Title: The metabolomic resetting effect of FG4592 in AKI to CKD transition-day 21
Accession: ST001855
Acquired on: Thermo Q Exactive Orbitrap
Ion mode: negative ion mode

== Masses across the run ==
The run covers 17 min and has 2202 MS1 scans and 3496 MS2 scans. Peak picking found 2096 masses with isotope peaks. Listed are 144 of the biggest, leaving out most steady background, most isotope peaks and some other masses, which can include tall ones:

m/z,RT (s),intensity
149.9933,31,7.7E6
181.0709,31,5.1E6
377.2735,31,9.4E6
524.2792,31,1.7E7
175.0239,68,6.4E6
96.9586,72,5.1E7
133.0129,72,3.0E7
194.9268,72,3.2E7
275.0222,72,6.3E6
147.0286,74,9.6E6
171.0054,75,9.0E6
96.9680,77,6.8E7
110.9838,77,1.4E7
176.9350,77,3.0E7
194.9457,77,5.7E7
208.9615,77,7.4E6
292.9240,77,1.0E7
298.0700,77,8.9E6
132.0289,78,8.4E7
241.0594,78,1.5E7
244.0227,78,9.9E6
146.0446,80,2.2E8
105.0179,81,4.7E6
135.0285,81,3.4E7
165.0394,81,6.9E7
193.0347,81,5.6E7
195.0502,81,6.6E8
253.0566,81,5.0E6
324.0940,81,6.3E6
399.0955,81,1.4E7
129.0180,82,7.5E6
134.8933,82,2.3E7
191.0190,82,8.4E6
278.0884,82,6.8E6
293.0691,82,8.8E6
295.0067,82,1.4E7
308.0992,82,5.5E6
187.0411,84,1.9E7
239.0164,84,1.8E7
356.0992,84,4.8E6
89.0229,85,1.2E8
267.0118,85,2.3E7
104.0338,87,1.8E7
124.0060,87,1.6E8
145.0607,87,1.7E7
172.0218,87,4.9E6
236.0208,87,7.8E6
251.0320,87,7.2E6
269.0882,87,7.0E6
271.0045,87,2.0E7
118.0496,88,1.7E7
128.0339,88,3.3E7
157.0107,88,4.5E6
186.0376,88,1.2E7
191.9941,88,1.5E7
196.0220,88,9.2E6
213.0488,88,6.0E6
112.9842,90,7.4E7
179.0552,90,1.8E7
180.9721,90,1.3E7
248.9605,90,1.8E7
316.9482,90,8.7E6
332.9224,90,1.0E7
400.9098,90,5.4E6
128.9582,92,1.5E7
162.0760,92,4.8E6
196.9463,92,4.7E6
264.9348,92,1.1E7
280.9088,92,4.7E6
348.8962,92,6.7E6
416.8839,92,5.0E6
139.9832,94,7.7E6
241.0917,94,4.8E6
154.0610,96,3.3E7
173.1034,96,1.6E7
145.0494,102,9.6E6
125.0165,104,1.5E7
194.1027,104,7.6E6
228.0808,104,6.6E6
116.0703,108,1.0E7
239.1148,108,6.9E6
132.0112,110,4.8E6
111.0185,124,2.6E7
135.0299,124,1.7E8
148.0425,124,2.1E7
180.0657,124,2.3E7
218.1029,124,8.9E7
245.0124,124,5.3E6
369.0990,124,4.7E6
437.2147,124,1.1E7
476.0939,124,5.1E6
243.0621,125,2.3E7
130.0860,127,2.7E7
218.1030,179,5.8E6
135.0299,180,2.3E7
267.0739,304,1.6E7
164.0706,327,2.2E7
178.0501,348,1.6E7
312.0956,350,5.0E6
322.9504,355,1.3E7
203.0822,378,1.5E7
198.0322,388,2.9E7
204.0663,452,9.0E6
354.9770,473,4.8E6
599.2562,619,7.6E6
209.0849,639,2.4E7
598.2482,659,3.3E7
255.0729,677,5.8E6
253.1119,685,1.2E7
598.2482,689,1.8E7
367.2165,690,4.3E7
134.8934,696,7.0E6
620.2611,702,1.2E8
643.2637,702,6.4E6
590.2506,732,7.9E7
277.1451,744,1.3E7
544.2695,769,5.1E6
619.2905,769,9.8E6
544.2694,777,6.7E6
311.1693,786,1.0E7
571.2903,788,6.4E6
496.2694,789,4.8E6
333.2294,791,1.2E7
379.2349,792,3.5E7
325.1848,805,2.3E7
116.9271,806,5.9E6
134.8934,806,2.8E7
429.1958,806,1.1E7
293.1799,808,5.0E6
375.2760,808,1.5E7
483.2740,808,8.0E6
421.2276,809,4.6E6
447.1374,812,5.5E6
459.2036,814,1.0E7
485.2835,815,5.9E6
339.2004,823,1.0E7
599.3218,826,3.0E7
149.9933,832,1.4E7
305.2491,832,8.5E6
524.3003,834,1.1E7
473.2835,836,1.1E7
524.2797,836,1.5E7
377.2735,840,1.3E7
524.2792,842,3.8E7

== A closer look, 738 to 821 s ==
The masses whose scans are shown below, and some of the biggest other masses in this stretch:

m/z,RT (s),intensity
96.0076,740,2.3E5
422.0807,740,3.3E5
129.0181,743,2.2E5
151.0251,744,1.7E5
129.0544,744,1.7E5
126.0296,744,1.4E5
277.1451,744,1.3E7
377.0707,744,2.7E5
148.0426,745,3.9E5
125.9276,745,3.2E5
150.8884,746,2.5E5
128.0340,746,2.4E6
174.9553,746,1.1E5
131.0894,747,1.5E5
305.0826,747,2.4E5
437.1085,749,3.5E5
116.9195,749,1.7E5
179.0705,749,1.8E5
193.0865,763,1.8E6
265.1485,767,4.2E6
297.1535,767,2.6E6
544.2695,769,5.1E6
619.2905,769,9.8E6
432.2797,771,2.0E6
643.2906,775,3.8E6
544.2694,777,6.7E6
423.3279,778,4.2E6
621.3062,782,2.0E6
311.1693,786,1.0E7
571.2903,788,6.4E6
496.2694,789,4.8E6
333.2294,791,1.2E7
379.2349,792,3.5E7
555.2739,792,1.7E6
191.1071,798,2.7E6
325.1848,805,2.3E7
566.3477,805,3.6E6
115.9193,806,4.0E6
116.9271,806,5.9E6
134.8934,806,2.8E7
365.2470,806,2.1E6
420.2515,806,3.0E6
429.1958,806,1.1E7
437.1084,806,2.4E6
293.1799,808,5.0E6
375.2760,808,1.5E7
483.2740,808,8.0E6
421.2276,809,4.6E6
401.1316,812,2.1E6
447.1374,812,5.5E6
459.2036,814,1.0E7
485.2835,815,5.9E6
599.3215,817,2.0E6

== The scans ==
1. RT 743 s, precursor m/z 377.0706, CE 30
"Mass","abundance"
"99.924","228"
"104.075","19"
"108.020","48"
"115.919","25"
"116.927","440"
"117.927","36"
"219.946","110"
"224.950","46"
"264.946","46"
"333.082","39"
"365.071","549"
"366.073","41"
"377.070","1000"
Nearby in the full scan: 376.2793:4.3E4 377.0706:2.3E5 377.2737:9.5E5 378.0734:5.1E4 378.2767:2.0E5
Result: Likely inorganic or metal-containing ion. (p = 0.80) The spectrum may be mixed.

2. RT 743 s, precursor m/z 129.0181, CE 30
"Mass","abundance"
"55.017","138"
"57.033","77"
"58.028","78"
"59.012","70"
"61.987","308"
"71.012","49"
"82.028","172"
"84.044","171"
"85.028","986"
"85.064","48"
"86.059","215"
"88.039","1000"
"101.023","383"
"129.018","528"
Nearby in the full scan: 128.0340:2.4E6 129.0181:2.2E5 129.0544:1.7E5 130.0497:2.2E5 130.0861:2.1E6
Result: Mass differences fit CO to 101.023, CO2 to 85.028. Small ions: 59.012 C2H3O2-, 57.033 C3H5O-, 55.017 C3H3O-. No confident formula. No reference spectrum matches. The spectrum may be mixed.

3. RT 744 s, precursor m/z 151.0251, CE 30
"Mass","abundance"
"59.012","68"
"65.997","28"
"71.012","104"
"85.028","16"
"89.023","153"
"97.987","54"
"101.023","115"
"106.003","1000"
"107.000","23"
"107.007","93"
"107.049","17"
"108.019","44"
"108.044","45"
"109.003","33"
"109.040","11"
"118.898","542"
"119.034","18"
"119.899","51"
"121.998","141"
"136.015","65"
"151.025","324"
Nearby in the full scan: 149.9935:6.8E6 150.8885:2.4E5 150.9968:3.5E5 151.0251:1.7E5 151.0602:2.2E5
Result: Tentative composition C4H7O6-. This ion alone may not settle the call. The spectrum may be mixed.

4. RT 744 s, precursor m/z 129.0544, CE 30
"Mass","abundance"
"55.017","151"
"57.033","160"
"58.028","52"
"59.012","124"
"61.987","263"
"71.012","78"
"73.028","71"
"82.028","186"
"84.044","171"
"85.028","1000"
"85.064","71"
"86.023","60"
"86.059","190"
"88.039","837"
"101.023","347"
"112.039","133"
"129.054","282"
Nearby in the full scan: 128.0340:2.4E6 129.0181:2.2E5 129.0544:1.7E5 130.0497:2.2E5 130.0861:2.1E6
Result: Mass differences fit C2H4 to 101.023. Small ions: 88.039 C3H6NO2-, 71.012 C3H3O2-, 59.012 C2H3O2-, 57.033 C3H5O-, 55.017 C3H3O-. No confident formula. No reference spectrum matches. The spectrum may be mixed.

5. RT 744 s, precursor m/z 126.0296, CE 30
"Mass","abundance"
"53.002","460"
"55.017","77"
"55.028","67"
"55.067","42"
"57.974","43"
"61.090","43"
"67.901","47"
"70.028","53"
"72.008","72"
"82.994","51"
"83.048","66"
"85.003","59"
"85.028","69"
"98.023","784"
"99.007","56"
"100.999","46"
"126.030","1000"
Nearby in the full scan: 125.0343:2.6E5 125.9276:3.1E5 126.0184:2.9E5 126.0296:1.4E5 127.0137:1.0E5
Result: Likely formula C4H5N3O2 ([M-H]-, ion C4H4N3O2-). The spectrum may be mixed.

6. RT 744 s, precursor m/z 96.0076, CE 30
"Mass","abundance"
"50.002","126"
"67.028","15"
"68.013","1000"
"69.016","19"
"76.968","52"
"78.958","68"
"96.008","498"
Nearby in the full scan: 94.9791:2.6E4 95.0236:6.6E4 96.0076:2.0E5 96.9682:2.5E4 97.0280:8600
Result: Mass differences fit CO to 68.013, CH2O2 to 50.002. Small ions: 68.013 C3H2NO-. No confident formula. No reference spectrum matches.

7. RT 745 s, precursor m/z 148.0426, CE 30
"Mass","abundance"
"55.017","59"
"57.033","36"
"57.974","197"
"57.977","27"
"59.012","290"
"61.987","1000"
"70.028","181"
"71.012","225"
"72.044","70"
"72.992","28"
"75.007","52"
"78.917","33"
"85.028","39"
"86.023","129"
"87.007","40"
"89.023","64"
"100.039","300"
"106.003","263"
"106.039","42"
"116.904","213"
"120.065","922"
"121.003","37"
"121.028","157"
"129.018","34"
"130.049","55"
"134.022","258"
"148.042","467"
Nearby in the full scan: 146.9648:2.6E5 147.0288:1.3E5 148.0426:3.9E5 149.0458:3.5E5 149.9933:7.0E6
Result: Mass differences fit CH4S to 100.039. Small ions: 86.023 C3H4NO2-, 72.044 C3H6NO-, 71.012 C3H3O2-, 70.028 C3H4NO-, 59.012 C2H3O2-. No confident formula. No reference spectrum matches.

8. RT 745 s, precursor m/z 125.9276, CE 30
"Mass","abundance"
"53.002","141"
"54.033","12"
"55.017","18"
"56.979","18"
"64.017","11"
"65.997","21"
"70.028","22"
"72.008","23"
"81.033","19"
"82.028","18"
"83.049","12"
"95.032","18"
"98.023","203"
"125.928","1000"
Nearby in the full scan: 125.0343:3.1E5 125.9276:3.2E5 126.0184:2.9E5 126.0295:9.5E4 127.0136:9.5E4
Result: No confident formula. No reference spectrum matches. The spectrum may be mixed.

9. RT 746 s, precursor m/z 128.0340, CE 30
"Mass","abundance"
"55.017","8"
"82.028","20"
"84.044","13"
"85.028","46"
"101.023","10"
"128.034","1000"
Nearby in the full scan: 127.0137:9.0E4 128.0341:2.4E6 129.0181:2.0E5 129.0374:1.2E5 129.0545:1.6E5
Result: Mass differences fit HCN to 101.023, HNCO to 85.028, CO2 to 84.044, CH2O2 to 82.028. Tentative composition C5H6NO3-. This scan alone may not settle the call. (p = 0.88)

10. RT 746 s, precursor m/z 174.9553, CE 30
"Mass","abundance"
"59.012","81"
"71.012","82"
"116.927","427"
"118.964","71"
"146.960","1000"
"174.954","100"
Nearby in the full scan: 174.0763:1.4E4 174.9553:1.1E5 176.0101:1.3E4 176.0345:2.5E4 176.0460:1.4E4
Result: Mass differences fit CO to 146.960. No confident formula. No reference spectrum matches.

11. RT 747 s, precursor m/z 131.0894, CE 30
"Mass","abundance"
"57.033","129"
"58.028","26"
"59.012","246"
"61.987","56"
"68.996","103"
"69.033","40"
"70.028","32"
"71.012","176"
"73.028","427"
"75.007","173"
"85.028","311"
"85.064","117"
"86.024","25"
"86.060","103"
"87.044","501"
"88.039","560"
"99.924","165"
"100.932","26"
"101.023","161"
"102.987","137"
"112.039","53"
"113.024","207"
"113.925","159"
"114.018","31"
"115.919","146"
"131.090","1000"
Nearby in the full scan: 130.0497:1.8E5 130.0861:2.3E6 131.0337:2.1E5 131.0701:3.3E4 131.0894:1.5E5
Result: No confident formula. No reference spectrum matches. The spectrum may be mixed.

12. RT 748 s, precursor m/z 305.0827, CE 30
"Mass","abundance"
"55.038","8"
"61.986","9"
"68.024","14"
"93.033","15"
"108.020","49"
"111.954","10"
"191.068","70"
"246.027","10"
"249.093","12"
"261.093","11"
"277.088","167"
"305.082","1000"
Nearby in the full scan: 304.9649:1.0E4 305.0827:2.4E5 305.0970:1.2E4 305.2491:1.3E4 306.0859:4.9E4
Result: Mass differences fit CO to 277.088. Formula candidates: C10H18N4O3PS- 0.09. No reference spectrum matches.

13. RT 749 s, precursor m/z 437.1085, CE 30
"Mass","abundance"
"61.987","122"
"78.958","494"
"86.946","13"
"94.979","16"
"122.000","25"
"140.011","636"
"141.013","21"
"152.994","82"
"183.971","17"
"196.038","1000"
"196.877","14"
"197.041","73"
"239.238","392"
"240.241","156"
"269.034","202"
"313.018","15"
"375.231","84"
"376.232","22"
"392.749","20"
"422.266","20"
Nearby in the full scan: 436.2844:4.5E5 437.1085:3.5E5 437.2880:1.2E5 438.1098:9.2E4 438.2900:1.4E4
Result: Formula candidates: C20H22ClN2O7- 0.14. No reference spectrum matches.

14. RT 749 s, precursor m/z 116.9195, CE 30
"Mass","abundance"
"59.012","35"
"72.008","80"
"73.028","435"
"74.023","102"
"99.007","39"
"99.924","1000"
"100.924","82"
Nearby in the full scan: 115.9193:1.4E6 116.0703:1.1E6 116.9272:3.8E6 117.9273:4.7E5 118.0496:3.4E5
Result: No confident formula. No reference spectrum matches. The spectrum may be mixed.

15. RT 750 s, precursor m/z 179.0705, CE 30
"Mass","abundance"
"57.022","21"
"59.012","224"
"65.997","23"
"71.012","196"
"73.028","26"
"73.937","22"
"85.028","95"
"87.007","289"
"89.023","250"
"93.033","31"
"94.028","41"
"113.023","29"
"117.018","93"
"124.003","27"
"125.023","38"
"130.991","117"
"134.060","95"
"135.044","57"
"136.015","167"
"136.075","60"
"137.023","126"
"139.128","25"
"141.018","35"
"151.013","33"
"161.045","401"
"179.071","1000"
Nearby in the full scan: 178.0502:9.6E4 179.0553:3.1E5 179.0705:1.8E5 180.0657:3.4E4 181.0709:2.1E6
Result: Mass differences fit C3H6 to 137.023. Likely formula C10H12O3 ([M-H]-, ion C10H11O3-). (p = 0.84) The spectrum may be mixed.
Chance of each structure for C10H12O3 [M-H]-:
  36% Propylparaben, CCCOC(=O)c1ccc(O)cc1
  19% Isopropylparaben, CC(C)OC(=O)c1ccc(O)cc1
  45% other

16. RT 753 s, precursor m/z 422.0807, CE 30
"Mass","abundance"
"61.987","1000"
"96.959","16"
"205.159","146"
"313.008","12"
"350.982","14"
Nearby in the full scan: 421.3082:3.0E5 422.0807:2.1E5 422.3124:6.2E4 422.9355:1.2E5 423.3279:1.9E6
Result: Likely inorganic or metal-containing ion. (p = 0.80) The spectrum may be mixed.

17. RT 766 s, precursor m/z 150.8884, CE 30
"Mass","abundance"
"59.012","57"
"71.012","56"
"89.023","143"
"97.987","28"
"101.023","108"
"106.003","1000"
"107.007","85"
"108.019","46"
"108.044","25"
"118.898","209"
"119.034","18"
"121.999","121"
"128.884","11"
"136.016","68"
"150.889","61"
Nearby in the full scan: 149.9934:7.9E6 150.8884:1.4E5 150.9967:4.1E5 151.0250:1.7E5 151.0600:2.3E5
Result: No confident formula. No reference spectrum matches. The spectrum may be mixed.

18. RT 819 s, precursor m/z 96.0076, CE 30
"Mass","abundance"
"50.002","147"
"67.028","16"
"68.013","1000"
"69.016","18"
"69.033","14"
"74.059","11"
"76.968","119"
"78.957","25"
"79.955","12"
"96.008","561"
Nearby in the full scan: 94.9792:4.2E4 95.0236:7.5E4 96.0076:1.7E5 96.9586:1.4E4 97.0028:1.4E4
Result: Mass differences fit CO to 68.013, CH2O2 to 50.002. Small ions: 68.013 C3H2NO-. No confident formula. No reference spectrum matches.

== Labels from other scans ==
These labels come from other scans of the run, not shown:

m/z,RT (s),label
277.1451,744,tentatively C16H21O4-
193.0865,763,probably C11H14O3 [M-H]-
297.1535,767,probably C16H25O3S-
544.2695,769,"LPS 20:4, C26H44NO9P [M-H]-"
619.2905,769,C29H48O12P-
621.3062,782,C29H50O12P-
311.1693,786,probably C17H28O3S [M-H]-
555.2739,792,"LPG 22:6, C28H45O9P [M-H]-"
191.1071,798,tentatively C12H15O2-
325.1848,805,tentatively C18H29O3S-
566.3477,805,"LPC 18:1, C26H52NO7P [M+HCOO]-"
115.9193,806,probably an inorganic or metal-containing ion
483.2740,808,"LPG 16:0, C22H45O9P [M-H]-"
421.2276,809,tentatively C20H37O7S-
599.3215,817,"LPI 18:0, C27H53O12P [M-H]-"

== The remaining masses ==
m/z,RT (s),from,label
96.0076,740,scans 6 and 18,unlabelled
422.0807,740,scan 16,probably an inorganic or metal-containing ion
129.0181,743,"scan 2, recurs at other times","unlabelled (perhaps background, or a peak's tail)"
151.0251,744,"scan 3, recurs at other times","tentatively C4H7O6- (the spectrum may be mixed) (perhaps background, or a peak's tail)"
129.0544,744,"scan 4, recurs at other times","unlabelled (perhaps background, or a peak's tail)"
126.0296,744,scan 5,probably C4H5N3O2 [M-H]- (the spectrum may be mixed)
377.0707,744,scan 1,probably an inorganic or metal-containing ion
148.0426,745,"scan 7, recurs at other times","unlabelled (perhaps background, or a peak's tail)"
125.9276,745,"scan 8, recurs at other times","unlabelled (perhaps background, or a peak's tail)"
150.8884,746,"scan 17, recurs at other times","unlabelled (perhaps background, or a peak's tail)"
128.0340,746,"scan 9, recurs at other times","tentatively C5H6NO3- (perhaps background, or a peak's tail)"
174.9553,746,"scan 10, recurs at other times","unlabelled (perhaps background, or a peak's tail)"
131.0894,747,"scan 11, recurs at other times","unlabelled (perhaps background, or a peak's tail)"
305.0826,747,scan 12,unlabelled
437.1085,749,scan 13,unlabelled
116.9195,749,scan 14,unlabelled
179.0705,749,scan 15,probably C10H12O3 [M-H]- (the spectrum may be mixed)
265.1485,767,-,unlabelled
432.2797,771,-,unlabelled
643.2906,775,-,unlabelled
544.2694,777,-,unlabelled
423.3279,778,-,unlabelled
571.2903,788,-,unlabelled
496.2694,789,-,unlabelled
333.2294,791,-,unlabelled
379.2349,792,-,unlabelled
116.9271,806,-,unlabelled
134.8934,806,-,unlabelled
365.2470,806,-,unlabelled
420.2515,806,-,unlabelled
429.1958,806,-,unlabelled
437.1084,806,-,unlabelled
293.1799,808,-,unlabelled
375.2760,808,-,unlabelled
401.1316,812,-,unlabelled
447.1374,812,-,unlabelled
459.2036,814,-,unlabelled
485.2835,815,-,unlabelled